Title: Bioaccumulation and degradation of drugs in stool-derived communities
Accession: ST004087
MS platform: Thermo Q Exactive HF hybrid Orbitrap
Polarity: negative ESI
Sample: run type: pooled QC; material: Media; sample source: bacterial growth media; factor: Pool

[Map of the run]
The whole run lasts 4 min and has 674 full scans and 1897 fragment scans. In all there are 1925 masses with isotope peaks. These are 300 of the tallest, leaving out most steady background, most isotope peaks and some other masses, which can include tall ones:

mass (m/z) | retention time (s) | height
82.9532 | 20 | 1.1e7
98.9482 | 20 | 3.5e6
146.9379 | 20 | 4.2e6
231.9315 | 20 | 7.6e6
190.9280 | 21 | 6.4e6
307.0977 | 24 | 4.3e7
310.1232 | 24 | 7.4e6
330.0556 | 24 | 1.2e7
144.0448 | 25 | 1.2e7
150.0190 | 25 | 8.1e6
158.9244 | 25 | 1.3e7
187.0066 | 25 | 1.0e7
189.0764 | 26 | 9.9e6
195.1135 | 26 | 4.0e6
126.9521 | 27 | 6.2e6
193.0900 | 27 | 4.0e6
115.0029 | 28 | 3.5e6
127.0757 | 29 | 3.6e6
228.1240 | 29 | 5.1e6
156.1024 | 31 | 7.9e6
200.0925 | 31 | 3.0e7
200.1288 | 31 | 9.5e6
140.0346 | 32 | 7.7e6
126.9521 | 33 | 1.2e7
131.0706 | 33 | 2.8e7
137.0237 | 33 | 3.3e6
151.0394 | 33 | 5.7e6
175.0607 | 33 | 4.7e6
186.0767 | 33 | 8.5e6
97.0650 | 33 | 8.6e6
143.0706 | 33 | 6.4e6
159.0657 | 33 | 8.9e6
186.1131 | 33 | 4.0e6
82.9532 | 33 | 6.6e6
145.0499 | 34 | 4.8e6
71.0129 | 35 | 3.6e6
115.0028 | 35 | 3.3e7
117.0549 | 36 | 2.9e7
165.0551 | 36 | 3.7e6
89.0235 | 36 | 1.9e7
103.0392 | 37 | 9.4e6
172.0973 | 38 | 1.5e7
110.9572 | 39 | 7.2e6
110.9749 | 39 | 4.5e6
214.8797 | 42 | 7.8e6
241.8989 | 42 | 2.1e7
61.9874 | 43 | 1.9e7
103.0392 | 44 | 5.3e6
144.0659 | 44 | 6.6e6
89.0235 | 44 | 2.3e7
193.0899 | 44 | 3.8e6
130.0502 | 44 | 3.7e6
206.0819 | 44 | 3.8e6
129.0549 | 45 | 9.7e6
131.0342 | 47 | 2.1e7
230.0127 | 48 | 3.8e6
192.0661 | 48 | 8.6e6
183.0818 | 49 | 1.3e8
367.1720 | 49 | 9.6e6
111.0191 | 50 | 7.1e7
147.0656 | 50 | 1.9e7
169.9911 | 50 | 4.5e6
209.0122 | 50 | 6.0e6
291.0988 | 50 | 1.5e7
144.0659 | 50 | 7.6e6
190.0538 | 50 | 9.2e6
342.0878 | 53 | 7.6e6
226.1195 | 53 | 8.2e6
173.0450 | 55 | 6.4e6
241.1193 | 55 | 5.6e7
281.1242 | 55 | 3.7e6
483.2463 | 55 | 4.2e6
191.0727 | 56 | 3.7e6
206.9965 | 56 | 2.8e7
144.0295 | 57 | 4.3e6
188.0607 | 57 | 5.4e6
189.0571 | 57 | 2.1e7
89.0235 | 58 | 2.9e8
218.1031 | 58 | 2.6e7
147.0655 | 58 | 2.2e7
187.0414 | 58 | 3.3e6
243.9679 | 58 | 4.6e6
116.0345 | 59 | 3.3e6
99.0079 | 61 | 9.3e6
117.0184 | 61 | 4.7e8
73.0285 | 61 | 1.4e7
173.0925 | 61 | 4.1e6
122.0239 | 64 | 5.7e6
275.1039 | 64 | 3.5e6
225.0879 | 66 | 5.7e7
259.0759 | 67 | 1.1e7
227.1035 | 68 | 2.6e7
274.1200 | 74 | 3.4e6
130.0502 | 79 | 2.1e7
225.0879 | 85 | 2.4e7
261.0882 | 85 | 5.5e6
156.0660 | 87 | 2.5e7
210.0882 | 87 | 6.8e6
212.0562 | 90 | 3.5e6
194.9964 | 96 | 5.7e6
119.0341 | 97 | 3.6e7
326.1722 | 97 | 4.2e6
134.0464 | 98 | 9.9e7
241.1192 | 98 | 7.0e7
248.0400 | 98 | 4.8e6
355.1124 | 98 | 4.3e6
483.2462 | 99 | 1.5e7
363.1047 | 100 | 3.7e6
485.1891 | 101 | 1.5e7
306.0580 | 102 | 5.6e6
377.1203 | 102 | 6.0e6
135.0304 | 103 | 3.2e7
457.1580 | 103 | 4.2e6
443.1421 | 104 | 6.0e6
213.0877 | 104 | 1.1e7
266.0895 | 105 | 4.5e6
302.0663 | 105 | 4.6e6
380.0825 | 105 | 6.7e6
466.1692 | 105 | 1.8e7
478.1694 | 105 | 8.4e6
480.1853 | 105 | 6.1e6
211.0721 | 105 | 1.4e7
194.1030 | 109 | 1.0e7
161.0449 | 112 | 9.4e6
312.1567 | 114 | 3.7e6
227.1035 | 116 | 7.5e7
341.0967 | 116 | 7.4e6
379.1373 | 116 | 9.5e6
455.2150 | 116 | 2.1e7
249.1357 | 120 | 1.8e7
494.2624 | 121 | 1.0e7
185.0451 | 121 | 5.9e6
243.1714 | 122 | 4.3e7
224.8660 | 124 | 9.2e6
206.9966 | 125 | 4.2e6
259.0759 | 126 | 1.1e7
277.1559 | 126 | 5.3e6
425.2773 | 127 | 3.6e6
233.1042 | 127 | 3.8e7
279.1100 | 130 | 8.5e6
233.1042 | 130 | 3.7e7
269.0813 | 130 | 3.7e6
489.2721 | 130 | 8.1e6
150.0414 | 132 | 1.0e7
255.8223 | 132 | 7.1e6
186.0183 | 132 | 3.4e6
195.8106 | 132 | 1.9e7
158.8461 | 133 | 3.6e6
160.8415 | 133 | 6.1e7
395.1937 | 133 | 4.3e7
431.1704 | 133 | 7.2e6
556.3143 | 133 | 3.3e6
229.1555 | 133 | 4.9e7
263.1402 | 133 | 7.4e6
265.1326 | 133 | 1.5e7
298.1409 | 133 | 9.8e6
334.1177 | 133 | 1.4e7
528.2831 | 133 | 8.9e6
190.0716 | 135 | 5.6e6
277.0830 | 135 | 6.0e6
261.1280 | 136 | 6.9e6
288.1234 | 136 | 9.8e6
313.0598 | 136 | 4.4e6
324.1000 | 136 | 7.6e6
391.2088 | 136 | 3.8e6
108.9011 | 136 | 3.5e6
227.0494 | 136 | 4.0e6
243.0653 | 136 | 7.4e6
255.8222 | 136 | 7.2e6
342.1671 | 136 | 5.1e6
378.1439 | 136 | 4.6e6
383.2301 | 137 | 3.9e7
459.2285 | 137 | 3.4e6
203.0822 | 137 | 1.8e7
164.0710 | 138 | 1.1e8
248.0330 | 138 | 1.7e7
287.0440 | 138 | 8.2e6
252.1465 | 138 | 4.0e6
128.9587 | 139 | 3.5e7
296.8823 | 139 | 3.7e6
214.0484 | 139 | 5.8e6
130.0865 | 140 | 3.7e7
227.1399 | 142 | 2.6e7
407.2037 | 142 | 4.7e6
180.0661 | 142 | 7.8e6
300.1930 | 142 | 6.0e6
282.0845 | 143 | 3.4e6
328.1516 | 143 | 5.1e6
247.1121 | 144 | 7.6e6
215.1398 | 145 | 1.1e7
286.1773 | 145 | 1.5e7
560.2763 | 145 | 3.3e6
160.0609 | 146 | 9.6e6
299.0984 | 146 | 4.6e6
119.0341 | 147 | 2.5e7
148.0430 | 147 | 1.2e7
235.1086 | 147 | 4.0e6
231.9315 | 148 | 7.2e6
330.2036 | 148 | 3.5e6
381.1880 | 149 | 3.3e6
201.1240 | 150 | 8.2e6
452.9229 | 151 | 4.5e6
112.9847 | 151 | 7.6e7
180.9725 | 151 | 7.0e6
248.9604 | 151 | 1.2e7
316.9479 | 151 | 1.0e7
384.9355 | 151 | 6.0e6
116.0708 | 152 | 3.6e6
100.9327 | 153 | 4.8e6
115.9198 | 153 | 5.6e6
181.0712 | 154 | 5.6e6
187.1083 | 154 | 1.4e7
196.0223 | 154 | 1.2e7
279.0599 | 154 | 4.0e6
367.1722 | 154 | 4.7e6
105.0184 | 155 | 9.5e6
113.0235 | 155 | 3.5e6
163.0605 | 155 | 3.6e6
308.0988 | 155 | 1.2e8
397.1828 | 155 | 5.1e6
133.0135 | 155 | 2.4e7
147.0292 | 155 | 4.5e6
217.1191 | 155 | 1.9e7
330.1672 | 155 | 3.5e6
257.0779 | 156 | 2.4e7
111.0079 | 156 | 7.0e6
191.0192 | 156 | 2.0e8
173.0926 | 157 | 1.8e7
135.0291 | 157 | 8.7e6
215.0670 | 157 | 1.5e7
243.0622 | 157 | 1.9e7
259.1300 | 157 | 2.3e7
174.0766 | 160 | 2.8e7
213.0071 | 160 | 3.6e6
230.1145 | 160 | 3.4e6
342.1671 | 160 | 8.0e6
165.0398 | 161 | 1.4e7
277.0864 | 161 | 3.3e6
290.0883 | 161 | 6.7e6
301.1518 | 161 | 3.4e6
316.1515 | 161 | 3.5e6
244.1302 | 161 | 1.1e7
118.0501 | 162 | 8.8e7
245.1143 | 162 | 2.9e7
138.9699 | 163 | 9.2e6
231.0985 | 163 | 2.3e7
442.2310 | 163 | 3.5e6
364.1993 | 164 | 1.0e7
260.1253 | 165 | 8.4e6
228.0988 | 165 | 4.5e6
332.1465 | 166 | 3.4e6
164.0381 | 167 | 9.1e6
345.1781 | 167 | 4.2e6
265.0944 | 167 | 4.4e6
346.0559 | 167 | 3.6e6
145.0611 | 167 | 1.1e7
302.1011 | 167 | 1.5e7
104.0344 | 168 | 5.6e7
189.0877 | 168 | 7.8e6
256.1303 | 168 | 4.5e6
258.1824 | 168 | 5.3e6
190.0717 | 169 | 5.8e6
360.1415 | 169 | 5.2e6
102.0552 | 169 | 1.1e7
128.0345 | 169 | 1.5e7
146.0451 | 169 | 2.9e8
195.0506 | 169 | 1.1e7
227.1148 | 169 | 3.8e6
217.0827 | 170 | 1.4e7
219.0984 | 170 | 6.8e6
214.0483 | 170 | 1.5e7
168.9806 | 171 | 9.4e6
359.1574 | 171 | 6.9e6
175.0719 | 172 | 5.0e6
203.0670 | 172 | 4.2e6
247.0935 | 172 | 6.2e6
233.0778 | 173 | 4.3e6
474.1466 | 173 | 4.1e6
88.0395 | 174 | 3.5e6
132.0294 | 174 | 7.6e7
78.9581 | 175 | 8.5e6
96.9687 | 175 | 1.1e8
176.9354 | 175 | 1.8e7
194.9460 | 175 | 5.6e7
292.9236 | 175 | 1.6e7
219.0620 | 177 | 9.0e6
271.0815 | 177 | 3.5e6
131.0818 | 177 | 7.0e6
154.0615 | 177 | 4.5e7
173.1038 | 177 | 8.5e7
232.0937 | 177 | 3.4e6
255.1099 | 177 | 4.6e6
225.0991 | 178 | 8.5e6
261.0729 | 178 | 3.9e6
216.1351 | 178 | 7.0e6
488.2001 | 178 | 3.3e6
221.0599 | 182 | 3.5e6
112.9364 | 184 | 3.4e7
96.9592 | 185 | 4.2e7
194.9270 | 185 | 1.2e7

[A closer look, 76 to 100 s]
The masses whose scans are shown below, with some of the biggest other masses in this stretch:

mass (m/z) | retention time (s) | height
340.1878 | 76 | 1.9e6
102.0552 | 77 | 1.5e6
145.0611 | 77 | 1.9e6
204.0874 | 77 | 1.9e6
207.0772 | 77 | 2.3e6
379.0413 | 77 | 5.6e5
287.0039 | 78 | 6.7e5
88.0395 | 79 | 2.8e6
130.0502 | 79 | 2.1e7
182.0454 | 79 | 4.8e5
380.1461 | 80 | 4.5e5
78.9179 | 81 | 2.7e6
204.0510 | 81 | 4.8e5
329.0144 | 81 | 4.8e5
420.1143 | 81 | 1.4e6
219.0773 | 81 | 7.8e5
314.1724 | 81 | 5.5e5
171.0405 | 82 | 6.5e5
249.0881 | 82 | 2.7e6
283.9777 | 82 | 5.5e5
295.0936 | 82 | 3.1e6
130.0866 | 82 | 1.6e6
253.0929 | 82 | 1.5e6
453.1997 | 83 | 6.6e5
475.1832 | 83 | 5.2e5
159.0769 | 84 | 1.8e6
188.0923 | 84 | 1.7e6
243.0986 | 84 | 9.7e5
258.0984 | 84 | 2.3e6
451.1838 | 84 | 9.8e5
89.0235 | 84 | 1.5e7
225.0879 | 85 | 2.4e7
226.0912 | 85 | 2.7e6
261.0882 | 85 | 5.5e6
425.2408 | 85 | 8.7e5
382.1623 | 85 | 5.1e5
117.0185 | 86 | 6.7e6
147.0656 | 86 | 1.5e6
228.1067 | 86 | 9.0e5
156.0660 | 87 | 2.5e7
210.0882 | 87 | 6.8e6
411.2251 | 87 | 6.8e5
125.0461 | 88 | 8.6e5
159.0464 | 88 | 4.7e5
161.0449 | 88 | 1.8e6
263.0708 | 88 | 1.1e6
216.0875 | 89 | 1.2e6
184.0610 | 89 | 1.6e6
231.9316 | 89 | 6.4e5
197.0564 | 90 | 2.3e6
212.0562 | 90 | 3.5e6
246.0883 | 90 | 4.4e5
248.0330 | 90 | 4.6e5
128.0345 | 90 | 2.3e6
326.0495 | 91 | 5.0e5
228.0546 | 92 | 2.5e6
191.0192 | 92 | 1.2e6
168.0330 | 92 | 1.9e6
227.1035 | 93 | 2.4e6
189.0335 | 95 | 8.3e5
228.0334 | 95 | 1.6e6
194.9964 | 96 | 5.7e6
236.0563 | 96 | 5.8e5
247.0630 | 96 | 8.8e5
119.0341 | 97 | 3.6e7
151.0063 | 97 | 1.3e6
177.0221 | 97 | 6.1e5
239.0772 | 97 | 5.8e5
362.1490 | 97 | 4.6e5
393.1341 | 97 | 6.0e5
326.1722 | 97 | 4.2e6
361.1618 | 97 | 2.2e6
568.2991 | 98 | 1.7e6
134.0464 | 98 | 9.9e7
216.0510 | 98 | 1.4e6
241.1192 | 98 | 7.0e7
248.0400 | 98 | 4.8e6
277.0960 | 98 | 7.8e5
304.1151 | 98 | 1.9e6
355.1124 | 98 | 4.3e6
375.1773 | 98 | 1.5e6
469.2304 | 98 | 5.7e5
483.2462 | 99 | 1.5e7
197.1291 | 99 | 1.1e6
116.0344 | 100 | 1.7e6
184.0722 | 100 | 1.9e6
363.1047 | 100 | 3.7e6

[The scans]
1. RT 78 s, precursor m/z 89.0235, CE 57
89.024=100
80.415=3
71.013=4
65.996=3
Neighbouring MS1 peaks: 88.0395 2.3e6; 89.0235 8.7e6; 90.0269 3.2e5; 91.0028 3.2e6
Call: The ion is C3H5O3-. This scan alone may not settle the call.

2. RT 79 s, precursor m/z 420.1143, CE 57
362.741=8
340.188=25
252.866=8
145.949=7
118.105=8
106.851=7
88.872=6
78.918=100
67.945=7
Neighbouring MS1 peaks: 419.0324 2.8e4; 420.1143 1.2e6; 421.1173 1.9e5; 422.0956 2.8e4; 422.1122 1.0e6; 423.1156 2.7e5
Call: Ion formula probably C17H23BrN7O-. This scan alone may not settle the call. Confidence 0.80.
Fragment ions: 78.918: Br-; 340.188: C17H22N7O- (loss of HBr)

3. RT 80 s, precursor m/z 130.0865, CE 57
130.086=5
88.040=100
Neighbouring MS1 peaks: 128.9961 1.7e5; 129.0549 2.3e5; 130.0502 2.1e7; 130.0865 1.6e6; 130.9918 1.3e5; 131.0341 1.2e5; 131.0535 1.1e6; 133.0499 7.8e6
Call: Likely formula C6H13NO2 ([M-H]-, ion C6H12NO2-). This scan alone may not settle the call. Confidence 0.82. The spectrum may be mixed.
Fragment ions: 88.040: C3H6NO2- (loss of C3H6); 130.086: C6H12NO2- (precursor)

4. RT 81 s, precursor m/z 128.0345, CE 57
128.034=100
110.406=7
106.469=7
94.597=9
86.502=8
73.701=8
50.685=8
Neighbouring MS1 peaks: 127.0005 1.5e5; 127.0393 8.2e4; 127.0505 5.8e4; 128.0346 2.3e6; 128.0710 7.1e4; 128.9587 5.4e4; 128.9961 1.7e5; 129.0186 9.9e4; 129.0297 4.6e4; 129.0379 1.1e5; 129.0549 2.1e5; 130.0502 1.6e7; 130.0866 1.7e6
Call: The ion is C5H6NO3-. This scan alone may not settle the call.

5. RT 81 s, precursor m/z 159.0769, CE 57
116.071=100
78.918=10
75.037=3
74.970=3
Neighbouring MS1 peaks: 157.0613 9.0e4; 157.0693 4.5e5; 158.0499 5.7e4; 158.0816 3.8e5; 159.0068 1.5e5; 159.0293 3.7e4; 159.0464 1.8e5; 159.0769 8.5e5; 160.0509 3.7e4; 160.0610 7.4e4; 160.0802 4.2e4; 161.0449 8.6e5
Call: Likely formula C6H12N2O3 ([M-H]-, ion C6H11N2O3-). Confidence 0.85.
Fragment ions: 116.071: C5H10NO2- (loss of HNCO)
Candidates for C6H12N2O3 [M-H]-, with the chance of each: N-carbamoyl-valine, CC(C)C(NC(N)=O)C(=O)O 0.28; not listed 0.72

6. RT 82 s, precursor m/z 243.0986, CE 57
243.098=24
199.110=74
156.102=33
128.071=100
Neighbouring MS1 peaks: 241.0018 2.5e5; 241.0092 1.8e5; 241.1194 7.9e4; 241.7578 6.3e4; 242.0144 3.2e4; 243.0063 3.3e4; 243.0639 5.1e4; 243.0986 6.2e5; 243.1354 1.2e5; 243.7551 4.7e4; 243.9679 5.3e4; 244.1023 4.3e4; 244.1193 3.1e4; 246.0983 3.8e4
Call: Ion formula probably C10H15N2O5-. Confidence 0.74. Likely class: Carboxylic acids and derivatives.
Fragment ions: 128.071: C6H10NO2-; 156.102: C8H14NO2- (loss of C2HNO3); 243.098: C10H15N2O5- (precursor)

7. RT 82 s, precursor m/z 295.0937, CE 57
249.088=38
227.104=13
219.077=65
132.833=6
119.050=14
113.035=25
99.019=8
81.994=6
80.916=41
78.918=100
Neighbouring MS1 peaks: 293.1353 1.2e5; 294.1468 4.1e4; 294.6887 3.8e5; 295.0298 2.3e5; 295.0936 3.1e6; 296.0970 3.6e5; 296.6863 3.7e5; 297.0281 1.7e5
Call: Ion formula probably C13H15N2O6-. Confidence 0.87.
Fragment ions: 81.994: C3NO2-; 99.019: C3H3N2O2-; 113.035: C4H5N2O2-; 119.050: C8H7O-; 219.077: C11H11N2O3- (loss of C2H4O3); 249.088: C12H13N2O4- (loss of CH2O2)

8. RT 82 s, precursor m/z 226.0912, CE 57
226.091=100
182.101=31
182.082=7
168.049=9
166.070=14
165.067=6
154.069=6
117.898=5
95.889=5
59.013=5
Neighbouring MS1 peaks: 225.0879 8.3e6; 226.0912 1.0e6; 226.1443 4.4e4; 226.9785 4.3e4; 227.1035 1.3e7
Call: Ion formula probably C10H13N2O4-. What was isolated is the M+1 isotope of that ion.

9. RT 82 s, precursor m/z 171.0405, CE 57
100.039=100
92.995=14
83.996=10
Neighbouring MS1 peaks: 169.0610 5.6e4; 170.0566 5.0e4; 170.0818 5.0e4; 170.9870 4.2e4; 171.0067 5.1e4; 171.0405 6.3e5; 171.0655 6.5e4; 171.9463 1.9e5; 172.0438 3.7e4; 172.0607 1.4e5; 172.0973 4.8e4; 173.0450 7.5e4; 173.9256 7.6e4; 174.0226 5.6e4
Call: [M-H]- of C6H8N2O4; best candidate, uncertain: hydantoin-5-propionic acid, O=C(O)CCC1NC(=O)NC1=O. Confidence 0.68. Likely class: Azolidines.
Fragment ions: 100.039: C4H6NO2- (loss of C2HNO2)
Candidates for C6H8N2O4 [M-H]-, with the chance of each: hydantoin-5-propionic acid, O=C(O)CCC1NC(=O)NC1=O 0.68; 2-[carboxymethyl(cyanomethyl)amino]acetic acid, N#CCN(CC(=O)O)CC(=O)O 0.03; not listed 0.29

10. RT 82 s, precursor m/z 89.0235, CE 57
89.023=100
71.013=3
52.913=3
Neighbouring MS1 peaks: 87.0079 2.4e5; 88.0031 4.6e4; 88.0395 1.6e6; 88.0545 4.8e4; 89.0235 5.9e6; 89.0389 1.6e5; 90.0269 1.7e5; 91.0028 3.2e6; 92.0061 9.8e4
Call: Likely formula C3H6O3 ([M-H]-, ion C3H5O3-). This scan alone may not settle the call. Confidence 0.92.
Fragment ions: 71.013: C3H3O2- (loss of H2O); 89.023: C3H5O3- (precursor)

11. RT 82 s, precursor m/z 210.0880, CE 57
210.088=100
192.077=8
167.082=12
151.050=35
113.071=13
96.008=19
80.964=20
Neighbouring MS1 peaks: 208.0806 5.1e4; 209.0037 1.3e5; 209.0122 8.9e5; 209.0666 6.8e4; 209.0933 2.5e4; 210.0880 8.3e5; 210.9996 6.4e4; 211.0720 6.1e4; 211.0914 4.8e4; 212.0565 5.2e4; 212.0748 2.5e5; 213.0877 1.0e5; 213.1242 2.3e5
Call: Likely formula C9H13N3O3 ([M-H]-, ion C9H12N3O3-). Confidence 0.99. Likely class: Carboxylic acids and derivatives.
Fragment ions: 96.008: C4H2NO2-; 113.071: C5H9N2O- (loss of C4H3NO2); 151.050: C7H7N2O2- (loss of C2H5NO); 167.082: C8H11N2O2- (loss of HNCO); 192.077: C9H10N3O2- (loss of H2O); 210.088: C9H12N3O3- (precursor)
Candidates for C9H13N3O3 [M-H]-, with the chance of each: NC(=O)CC1NC(=O)C2CCCN2C1=O (in silico) 0.17; not listed 0.83

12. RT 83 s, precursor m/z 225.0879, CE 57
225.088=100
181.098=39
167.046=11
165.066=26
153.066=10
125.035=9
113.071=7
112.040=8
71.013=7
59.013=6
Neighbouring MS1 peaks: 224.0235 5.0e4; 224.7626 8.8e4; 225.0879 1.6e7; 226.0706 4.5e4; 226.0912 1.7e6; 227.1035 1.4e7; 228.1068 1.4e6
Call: The ion is C10H13N2O4-. Confidence 1.00. Likely class: Carboxylic acids and derivatives.
Fragment ions: 59.013: C2H3O2-; 71.013: C3H3O2-; 112.040: C5H6NO2-; 113.071: C5H9N2O-; 125.035: C5H5N2O2-; 153.066: C7H9N2O2- (loss of C3H4O2); 165.066: C8H9N2O2- (loss of C2H4O2); 167.046: C7H7N2O3- (loss of C3H6O); 181.098: C9H13N2O2- (loss of CO2); 225.088: C10H13N2O4- (precursor)

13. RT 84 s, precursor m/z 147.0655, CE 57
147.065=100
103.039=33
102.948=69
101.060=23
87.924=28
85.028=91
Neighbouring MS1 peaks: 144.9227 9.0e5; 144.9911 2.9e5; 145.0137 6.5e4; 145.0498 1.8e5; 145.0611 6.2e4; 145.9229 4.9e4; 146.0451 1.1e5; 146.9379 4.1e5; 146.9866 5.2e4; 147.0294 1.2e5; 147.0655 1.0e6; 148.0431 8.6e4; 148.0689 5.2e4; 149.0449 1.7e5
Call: The ion is C6H11O4-. Confidence 0.98.
Fragment ions: 85.028: C4H5O2- (loss of C2H6O2); 101.060: C5H9O2- (loss of CH2O2); 103.039: C4H7O3- (loss of C2H4O); 147.065: C6H11O4- (precursor)

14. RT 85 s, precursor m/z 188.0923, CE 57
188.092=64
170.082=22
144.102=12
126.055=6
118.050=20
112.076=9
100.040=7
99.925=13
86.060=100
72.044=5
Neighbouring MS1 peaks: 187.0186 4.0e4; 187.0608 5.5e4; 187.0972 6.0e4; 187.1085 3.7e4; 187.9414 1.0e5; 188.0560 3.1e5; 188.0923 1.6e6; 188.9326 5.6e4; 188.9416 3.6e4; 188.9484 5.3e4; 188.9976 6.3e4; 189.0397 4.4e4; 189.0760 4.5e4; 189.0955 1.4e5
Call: The ion is C8H14NO4-. Confidence 1.00.
Fragment ions: 72.044: C3H6NO-; 86.060: C4H8NO-; 100.040: C4H6NO2- (loss of C4H8O2); 112.076: C6H10NO- (loss of C2H4O3); 118.050: C4H8NO3- (loss of C4H6O); 126.055: C6H8NO2- (loss of C2H6O2); 144.102: C7H14NO2- (loss of CO2); 170.082: C8H12NO3- (loss of H2O); 188.092: C8H14NO4- (precursor)

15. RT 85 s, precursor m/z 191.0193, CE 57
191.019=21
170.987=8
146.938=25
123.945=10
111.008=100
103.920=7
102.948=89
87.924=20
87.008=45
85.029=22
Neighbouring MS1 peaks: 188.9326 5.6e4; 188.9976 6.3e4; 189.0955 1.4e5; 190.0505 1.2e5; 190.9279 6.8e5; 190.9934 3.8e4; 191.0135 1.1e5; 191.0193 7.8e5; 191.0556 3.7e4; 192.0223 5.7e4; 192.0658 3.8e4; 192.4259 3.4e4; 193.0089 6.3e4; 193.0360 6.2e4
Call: [M-H]- of C6H8O7, probably Citric acid, O=C(O)CC(O)(CC(=O)O)C(=O)O. Confidence 0.87. Likely class: Carboxylic acids and derivatives. The spectrum may be mixed.
Fragment ions: 85.029: C4H5O2-; 87.008: C3H3O3-; 111.008: C5H3O3- (loss of CH4O4); 191.019: C6H7O7- (precursor)
Candidates for C6H8O7 [M-H]-, with the chance of each: Citric acid, O=C(O)CC(O)(CC(=O)O)C(=O)O 0.87; not listed 0.13

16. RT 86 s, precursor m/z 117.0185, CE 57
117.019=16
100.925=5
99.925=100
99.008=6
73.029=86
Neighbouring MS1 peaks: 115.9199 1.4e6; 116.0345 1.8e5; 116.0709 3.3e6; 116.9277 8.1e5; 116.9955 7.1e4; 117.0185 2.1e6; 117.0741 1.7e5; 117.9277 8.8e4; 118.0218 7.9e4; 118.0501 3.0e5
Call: [M-H]- of C4H6O4, probably Succinic acid, O=C(O)CCC(=O)O.

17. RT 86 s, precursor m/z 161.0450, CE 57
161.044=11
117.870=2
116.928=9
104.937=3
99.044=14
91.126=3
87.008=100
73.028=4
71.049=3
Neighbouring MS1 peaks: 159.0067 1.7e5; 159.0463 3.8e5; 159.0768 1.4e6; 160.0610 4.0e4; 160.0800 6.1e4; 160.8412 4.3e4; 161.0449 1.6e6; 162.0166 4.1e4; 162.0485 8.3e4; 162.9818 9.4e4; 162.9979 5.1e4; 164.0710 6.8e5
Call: The ion is C6H9O5-. Confidence 1.00.
Fragment ions: 73.028: C3H5O2- (loss of C3H4O3); 87.008: C3H3O3- (loss of C3H6O2); 99.044: C5H7O2- (loss of CH2O3); 161.044: C6H9O5- (precursor)

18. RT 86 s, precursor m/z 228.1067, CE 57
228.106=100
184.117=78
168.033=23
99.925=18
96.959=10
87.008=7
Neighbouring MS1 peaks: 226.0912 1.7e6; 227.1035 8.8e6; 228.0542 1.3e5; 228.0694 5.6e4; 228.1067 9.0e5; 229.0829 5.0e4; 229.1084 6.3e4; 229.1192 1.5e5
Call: The ion is C10H15N2O4-. What was isolated is the M+1 isotope of that ion.

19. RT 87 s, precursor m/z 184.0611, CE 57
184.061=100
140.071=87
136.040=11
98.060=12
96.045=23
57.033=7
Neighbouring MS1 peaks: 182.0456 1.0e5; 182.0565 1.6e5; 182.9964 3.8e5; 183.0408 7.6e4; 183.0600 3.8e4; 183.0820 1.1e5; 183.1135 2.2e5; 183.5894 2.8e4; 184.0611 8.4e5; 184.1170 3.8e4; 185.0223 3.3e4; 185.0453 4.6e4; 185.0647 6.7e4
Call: Likely formula C8H11NO4 ([M-H]-, ion C8H10NO4-). Confidence 0.93.
Fragment ions: 57.033: C3H5O-; 96.045: C5H6NO- (loss of C3H4O3); 98.060: C5H8NO- (loss of C3H2O3); 136.040: C7H6NO2- (loss of CH4O2); 140.071: C7H10NO2- (loss of CO2); 184.061: C8H10NO4- (precursor)
Candidates for C8H11NO4 [M-H]-, with the chance of each: Eglumegad, NC1(C(=O)O)CCC2C(C(=O)O)C21 0.28; 1-(2-oxopropanoyl)pyrrolidine-2-carboxylic acid, CC(=O)C(=O)N1CCCC1C(=O)O 0.04; not listed 0.68

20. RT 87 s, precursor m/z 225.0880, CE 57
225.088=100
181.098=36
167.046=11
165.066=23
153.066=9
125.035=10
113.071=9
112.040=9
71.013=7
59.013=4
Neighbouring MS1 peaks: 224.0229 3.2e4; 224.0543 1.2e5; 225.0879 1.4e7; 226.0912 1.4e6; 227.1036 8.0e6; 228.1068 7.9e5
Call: The ion is C10H13N2O4-. Confidence 1.00. Likely class: Carboxylic acids and derivatives.
Fragment ions: 59.013: C2H3O2-; 71.013: C3H3O2-; 112.040: C5H6NO2-; 113.071: C5H9N2O-; 125.035: C5H5N2O2-; 153.066: C7H9N2O2- (loss of C3H4O2); 165.066: C8H9N2O2- (loss of C2H4O2); 167.046: C7H7N2O3- (loss of C3H6O); 181.098: C9H13N2O2- (loss of CO2); 225.088: C10H13N2O4- (precursor)

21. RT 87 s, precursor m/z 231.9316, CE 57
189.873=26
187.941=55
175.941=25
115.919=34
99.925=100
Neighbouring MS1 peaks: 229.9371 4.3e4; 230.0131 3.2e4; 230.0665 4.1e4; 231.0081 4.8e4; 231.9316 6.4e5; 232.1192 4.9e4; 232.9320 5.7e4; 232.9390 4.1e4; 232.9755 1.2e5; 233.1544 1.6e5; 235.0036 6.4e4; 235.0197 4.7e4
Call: Likely inorganic or metal-containing ion. Confidence 0.65.

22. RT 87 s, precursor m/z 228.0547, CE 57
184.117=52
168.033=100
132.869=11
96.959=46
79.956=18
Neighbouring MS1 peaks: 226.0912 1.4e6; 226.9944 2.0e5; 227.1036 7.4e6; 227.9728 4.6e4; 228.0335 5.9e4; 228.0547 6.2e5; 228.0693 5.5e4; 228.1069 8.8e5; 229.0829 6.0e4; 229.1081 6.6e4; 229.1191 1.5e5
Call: Likely formula C4H11NO4S ([M+CH3COO]-, ion C6H14NO6S-). Confidence 0.70. Likely class: Organic sulfuric acids and derivatives. The spectrum may be mixed.
Fragment ions: 96.959: HO4S-; 168.033: C4H10NO4S- (loss of C2H4O2)
Candidates for C4H11NO4S [M+CH3COO]-, with the chance of each: [2-(dimethylamino)ethoxy]sulfonic acid, CN(C)CCOS(=O)(=O)O 0.09; (2-amino-2-methylpropyl) hydrogen sulfate, CC(C)(N)COS(=O)(=O)O 0.04; 2-(ethylamino)ethyl hydrogen sulfate, CCNCCOS(=O)(=O)O 0.03; not listed 0.84

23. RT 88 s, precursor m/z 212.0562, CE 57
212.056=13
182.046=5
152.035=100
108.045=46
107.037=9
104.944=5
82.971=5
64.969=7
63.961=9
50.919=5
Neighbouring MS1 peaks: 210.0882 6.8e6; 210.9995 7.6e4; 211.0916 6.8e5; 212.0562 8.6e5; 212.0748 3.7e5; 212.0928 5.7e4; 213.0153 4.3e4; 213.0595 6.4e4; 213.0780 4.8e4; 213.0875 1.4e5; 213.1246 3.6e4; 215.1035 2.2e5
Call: The ion is C9H10NO5-. Confidence 0.99.
Fragment ions: 108.045: C6H6NO-; 152.035: C7H6NO3- (loss of C2H4O2); 182.046: C8H8NO4- (loss of CH2O); 212.056: C9H10NO5- (precursor)

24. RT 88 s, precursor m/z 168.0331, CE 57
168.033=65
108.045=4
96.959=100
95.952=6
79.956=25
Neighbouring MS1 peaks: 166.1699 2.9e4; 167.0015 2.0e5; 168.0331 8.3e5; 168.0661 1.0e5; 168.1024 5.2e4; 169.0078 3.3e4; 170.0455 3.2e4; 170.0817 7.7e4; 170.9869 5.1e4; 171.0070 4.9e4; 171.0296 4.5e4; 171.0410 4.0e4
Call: Appears at about the same time as scan 22, and together they fit one molecule, C4H11NO4S, as [M+CH3COO]- there and [M-H]- here. The ion is then C4H10NO4S-.
Fragment ions: 96.959: HO4S- (loss of C4H9N); 168.033: C4H10NO4S- (precursor)
Candidates for C4H11NO4S [M-H]-, with the chance of each: [2-(dimethylamino)ethoxy]sulfonic acid, CN(C)CCOS(=O)(=O)O 0.18; 2-(ethylamino)ethyl hydrogen sulfate, CCNCCOS(=O)(=O)O 0.07; (2-amino-2-methylpropyl) hydrogen sulfate, CC(C)(N)COS(=O)(=O)O 0.03; not listed 0.72

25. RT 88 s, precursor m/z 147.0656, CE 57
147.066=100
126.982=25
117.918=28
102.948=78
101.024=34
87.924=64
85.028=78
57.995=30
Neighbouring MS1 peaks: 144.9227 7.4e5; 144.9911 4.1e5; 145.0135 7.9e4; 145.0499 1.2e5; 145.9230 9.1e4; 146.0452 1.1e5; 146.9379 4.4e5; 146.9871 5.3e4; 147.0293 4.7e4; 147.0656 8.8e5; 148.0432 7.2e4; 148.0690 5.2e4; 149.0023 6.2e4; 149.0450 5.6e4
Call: Ion formula probably C6H11O4-.

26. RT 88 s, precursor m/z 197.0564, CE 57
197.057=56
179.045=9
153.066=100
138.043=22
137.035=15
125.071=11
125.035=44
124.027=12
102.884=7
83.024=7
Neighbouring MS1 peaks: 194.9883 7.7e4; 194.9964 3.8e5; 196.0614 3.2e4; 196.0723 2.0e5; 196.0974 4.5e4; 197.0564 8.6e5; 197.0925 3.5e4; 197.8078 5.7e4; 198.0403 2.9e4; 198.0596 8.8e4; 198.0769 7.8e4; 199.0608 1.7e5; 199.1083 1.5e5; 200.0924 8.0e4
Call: The ion is C8H9N2O4-. Confidence 1.00.
Fragment ions: 83.024: C3H3N2O-; 125.035: C5H5N2O2- (loss of C3H4O2); 125.071: C6H9N2O- (loss of C2O3); 137.035: C6H5N2O2- (loss of C2H4O2); 153.066: C7H9N2O2- (loss of CO2); 179.045: C8H7N2O3- (loss of H2O); 197.057: C8H9N2O4- (precursor)

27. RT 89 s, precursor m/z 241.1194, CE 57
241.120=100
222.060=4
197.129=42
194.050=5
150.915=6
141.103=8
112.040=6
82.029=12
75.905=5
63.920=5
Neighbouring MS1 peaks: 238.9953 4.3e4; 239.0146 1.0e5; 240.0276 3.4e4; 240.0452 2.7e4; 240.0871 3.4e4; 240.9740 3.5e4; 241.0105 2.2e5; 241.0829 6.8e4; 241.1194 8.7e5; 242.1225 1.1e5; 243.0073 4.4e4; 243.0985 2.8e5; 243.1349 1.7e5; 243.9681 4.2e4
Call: Likely formula C11H18N2O4 ([M-H]-, ion C11H17N2O4-). Confidence 0.95. Likely class: Carboxylic acids and derivatives.
Fragment ions: 82.029: C4H4NO-; 112.040: C5H6NO2-; 141.103: C7H13N2O-; 197.129: C10H17N2O2- (loss of CO2); 241.120: C11H17N2O4- (precursor)
Candidates for C11H18N2O4 [M-H]-, with the chance of each: Pyroglutamylleucine, CC(C)CC(NC(=O)C1CCC(=O)N1)C(=O)O 0.41; PyroglutamylIsoleucine, CCC(C)C(NC(=O)C1CCC(=O)N1)C(=O)O 0.28; 2-[(5-oxopyrrolidine-2-carbonyl)amino]hexanoic acid, CCCCC(NC(=O)C1CCC(=O)N1)C(=O)O 0.05; not listed 0.26

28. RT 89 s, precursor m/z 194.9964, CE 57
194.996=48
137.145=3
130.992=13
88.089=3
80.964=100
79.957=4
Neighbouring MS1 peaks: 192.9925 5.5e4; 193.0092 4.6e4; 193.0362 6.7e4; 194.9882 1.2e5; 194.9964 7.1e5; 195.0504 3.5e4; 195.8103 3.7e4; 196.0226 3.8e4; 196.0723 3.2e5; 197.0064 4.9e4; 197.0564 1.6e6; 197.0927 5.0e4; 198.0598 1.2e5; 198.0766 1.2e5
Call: Likely formula C5H8O6S ([M-H]-, ion C5H7O6S-). Confidence 0.99.
Fragment ions: 80.964: HO3S-; 194.996: C5H7O6S- (precursor)
Candidates for C5H8O6S [M-H]-, with the chance of each: O=C(O)C(=O)CCCS(=O)(=O)O (in silico) 0.07; 2-oxo-4-sulfopentanoic acid, CC(CC(=O)C(=O)O)S(=O)(=O)O 0.05; COC(=O)C(=O)CCS(=O)(=O)O (in silico) 0.03; not listed 0.85

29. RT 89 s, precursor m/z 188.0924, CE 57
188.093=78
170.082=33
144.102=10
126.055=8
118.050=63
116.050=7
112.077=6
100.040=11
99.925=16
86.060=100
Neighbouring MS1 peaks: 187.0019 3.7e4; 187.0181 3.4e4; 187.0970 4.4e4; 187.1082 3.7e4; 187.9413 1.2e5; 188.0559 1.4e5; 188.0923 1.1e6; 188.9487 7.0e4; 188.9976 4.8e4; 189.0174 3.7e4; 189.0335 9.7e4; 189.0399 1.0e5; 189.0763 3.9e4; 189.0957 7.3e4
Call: The ion is C8H14NO4-. Confidence 1.00.
Fragment ions: 86.060: C4H8NO-; 100.040: C4H6NO2- (loss of C4H8O2); 112.077: C6H10NO- (loss of C2H4O3); 116.050: C8H6N-; 118.050: C4H8NO3- (loss of C4H6O); 126.055: C6H8NO2- (loss of C2H6O2); 144.102: C7H14NO2- (loss of CO2); 170.082: C8H12NO3- (loss of H2O); 188.093: C8H14NO4- (precursor)

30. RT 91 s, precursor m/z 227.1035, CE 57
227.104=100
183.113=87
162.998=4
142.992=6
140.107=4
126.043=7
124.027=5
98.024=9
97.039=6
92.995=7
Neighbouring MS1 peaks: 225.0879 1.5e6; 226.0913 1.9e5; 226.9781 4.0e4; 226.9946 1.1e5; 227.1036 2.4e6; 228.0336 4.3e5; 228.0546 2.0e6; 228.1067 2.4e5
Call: The ion is C10H15N2O4-. Confidence 0.99.
Fragment ions: 97.039: C4H5N2O-; 98.024: C4H4NO2-; 140.107: C8H14NO- (loss of C2HNO3); 183.113: C9H15N2O2- (loss of CO2); 227.104: C10H15N2O4- (precursor)

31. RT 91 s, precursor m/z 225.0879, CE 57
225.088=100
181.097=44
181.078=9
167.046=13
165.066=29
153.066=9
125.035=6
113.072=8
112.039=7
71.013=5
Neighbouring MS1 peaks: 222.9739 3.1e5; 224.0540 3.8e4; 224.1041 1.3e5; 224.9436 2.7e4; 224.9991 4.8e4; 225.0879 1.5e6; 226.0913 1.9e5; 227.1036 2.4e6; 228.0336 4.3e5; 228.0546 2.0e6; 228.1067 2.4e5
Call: The ion is C10H13N2O4-. Confidence 1.00. Likely class: Carboxylic acids and derivatives.
Fragment ions: 71.013: C3H3O2-; 112.039: C5H6NO2-; 113.072: C5H9N2O-; 125.035: C5H5N2O2-; 153.066: C7H9N2O2- (loss of C3H4O2); 165.066: C8H9N2O2- (loss of C2H4O2); 167.046: C7H7N2O3- (loss of C3H6O); 181.097: C9H13N2O2- (loss of CO2); 225.088: C10H13N2O4- (precursor)

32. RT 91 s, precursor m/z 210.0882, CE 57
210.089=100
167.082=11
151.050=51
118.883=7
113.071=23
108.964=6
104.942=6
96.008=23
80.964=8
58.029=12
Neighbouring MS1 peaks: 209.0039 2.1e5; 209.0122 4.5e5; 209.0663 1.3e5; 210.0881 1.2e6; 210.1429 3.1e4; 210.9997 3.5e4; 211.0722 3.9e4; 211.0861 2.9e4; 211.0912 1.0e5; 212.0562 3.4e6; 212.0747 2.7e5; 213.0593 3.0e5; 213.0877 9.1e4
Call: The ion is C9H12N3O3-. Confidence 0.93. Likely class: Carboxylic acids and derivatives.
Fragment ions: 58.029: C2H4NO-; 96.008: C4H2NO2-; 113.071: C5H9N2O- (loss of C4H3NO2); 151.050: C7H7N2O2- (loss of C2H5NO); 167.082: C8H11N2O2- (loss of HNCO); 210.089: C9H12N3O3- (precursor)

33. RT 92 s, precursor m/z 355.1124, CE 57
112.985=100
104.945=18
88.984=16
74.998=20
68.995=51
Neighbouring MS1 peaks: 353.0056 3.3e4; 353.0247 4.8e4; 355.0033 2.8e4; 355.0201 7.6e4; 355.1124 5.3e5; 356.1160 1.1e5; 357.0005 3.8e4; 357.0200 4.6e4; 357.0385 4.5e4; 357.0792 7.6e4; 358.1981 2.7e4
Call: Comes out with scan 27, and together they fit one molecule, C11H18N2O4, as [M-H]- there and [M+CF3COO]- here. That would make the ion C13H18F3N2O6-.
Fragment ions: 68.995: CF3-; 88.984: F3O2-; 112.985: C2F3O2-

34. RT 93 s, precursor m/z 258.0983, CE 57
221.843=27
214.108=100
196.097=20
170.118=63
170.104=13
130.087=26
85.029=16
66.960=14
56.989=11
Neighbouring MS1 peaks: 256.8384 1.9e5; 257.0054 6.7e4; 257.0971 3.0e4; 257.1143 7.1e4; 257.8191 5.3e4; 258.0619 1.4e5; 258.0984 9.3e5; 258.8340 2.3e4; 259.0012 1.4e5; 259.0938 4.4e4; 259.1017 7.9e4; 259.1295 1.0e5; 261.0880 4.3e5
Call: Likely formula C11H17NO6 ([M-H]-, ion C11H16NO6-). Confidence 0.97. Likely class: Carboxylic acids and derivatives.
Fragment ions: 85.029: C4H5O2-; 130.087: C6H12NO2-; 170.118: C9H16NO2- (loss of C2O4); 196.097: C10H14NO3- (loss of CH2O3); 214.108: C10H16NO4- (loss of CO2)

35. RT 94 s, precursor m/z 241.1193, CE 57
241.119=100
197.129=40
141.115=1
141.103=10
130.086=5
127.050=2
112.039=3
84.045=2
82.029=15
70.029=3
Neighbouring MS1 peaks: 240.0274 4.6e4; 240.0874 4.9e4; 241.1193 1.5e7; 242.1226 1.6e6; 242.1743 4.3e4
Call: Likely formula C11H18N2O4 ([M-H]-, ion C11H17N2O4-). Confidence 0.98. Likely class: Carboxylic acids and derivatives.
Fragment ions: 70.029: C3H4NO-; 82.029: C4H4NO-; 112.039: C5H6NO2-; 127.050: C5H7N2O2-; 130.086: C6H12NO2-; 141.103: C7H13N2O-; 197.129: C10H17N2O2- (loss of CO2); 241.119: C11H17N2O4- (precursor)
Candidates for C11H18N2O4 [M-H]-, with the chance of each: Pyroglutamylleucine, CC(C)CC(NC(=O)C1CCC(=O)N1)C(=O)O 0.41; PyroglutamylIsoleucine, CCC(C)C(NC(=O)C1CCC(=O)N1)C(=O)O 0.28; 2-[(5-oxopyrrolidine-2-carbonyl)amino]hexanoic acid, CCCCC(NC(=O)C1CCC(=O)N1)C(=O)O 0.05; not listed 0.26

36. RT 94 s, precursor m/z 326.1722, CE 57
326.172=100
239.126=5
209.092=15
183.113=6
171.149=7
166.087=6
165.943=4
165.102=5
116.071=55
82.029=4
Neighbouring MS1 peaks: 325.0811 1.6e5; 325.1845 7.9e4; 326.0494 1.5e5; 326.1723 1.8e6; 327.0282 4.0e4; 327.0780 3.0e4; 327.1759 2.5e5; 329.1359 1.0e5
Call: The ion is C15H24N3O5-. Confidence 1.00.
Fragment ions: 82.029: C4H4NO-; 116.071: C5H10NO2-; 165.102: C9H13N2O-; 166.087: C9H12NO2-; 171.149: C9H19N2O-; 183.113: C9H15N2O2-; 209.092: C10H13N2O3-; 239.126: C13H19O4- (loss of C2H5N3O); 326.172: C15H24N3O5- (precursor)

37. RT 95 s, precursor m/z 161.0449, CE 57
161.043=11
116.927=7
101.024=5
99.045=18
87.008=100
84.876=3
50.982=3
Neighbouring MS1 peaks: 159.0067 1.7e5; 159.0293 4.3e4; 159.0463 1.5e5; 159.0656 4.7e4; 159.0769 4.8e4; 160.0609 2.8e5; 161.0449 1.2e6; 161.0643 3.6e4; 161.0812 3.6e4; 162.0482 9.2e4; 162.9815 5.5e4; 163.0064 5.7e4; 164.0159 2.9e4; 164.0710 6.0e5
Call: The ion is C6H9O5-. Confidence 1.00.
Fragment ions: 87.008: C3H3O3- (loss of C3H6O2); 99.045: C5H7O2- (loss of CH2O3); 101.024: C4H5O3- (loss of C2H4O2); 161.043: C6H9O5- (precursor)

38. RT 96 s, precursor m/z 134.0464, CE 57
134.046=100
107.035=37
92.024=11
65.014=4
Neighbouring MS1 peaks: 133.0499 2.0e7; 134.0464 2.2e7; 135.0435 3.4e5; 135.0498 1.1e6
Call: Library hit: Adenine; C5H5N5; [M-H]-; Nc1nc[nH]c2ncnc1-2. Class: Organoheterocyclic compounds / Imidazopyrimidines.
Fragment ions: 65.014: C3HN2- (loss of C2H3N3); 92.024: C4H2N3- (loss of CH2N2); 107.035: C4H3N4- (loss of HCN); 134.046: C5H4N5- (precursor)

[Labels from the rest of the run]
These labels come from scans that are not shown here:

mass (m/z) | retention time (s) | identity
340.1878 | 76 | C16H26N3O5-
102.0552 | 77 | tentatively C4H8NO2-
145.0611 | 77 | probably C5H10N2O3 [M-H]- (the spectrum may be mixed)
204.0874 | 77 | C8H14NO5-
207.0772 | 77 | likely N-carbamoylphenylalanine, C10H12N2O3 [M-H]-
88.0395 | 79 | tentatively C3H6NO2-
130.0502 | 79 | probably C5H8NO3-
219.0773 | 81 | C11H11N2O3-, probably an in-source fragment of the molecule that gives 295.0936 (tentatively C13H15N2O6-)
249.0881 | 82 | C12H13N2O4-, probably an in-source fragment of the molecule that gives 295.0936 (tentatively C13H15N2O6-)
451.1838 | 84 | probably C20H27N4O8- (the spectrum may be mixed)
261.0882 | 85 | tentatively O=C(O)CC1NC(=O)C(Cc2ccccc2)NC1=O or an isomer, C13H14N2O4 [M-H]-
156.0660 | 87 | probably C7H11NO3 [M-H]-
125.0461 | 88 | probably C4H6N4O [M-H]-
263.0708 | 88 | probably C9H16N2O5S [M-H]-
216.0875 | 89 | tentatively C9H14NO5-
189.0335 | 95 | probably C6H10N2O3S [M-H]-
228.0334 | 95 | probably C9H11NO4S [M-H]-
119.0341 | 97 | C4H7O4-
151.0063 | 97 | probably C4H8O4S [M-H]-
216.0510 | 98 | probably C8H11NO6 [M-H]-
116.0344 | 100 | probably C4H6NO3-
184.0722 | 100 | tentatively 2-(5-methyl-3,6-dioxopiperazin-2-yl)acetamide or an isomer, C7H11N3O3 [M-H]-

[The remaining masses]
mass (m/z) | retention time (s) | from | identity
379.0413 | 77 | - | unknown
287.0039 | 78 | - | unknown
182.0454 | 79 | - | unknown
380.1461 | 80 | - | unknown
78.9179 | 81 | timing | probably an in-source fragment of the molecule that gives 420.1143 (tentatively C17H23BrN7O-)
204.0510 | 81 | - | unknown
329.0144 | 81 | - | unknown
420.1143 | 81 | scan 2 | tentatively C17H23BrN7O-
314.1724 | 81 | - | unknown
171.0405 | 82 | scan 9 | tentatively hydantoin-5-propionic acid, C6H8N2O4 [M-H]-
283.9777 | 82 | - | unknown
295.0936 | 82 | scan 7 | tentatively C13H15N2O6-
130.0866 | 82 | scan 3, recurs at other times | probably C6H13NO2 [M-H]- (the spectrum may be mixed) (perhaps background, or a peak's tail)
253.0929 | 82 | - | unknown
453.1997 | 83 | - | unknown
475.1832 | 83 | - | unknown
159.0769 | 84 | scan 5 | probably C6H12N2O3 [M-H]-
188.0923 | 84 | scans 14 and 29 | C8H14NO4-
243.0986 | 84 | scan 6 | tentatively C10H15N2O5-
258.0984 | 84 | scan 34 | probably C11H17NO6 [M-H]-
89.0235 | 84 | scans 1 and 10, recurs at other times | probably C3H6O3 [M-H]- (perhaps background, or a peak's tail)
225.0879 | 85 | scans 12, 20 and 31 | C10H13N2O4-
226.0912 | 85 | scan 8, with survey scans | probably an isotope peak of 225.0879
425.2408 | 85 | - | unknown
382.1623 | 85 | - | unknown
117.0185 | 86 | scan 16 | likely Succinic acid, C4H6O4 [M-H]-
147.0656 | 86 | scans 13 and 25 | C6H11O4-
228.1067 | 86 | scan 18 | perhaps an isotope peak of C10H15N2O4-
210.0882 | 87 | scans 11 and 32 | probably C9H13N3O3 [M-H]-
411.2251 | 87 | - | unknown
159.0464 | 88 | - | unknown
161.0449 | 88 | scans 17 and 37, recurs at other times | C6H9O5- (perhaps background, or a peak's tail)
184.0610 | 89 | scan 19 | probably C8H11NO4 [M-H]-
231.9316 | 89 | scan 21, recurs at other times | probably an inorganic or metal-containing ion (perhaps background, or a peak's tail)
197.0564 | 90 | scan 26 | C8H9N2O4-
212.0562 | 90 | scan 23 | C9H10NO5-, which with 248.0330 and 326.0495 fits [M-H]- of C9H11NO5
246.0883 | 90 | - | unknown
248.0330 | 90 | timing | probably [M+Cl]- of the molecule that gives 212.0562 (C9H11NO5)
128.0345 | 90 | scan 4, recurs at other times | probably C5H6NO3- (perhaps background, or a peak's tail)
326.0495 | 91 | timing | probably [M+CF3COO]- of the molecule that gives 212.0562 (C9H11NO5)
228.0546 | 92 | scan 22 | probably C4H11NO4S [M+CH3COO]- (the spectrum may be mixed)
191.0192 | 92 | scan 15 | likely Citric acid, C6H8O7 [M-H]- (the spectrum may be mixed)
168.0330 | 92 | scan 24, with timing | probably [M-H]- of the molecule that gives 228.0546 (C4H11NO4S)
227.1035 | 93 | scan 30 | C10H15N2O4-
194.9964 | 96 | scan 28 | probably C5H8O6S [M-H]-
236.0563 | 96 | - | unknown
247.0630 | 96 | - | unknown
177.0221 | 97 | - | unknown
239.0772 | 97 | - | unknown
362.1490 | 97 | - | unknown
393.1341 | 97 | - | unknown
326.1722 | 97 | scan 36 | C15H24N3O5-
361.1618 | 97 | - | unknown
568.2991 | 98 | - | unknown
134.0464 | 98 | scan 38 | putatively Adenine, C5H5N5 [M-H]-
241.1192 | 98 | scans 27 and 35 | probably C11H18N2O4 [M-H]-
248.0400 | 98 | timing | probably [M+CF3COO]- of the molecule that gives 134.0464 (putatively Adenine)
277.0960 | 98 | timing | probably [M+Cl]- of the molecule that gives 241.1192 (C11H18N2O4)
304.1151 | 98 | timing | probably [M+NO3]- of the molecule that gives 241.1192 (C11H18N2O4)
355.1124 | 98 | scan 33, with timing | probably [M+CF3COO]- of the molecule that gives 241.1192 (C11H18N2O4)
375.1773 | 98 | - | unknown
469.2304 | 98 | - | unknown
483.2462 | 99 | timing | probably [2M-H]- of the molecule that gives 241.1192 (C11H18N2O4)
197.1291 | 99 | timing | probably an in-source fragment of the molecule that gives 241.1192 (C11H18N2O4)
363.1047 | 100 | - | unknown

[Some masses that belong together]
- At 90 s, 3 masses probably come from one molecule, C9H11NO5: 212.0562 [M-H]-, 248.0330 [M+Cl]- and 326.0495 [M+CF3COO]-.
- At 92 s, 2 masses probably come from one molecule, C4H11NO4S: 228.0546 [M+CH3COO]- and 168.0330 [M-H]-.
- At 98 s, 2 masses probably come from one molecule, putatively Adenine (C5H5N5): 134.0464 [M-H]- and 248.0400 [M+CF3COO]-.
- At 98 s, 6 masses probably come from one molecule, C11H18N2O4: 241.1192 [M-H]-, 277.0960 [M+Cl]-, 304.1151 [M+NO3]-, 355.1124 [M+CF3COO]-, 483.2462 [2M-H]- and 197.1291 fragment.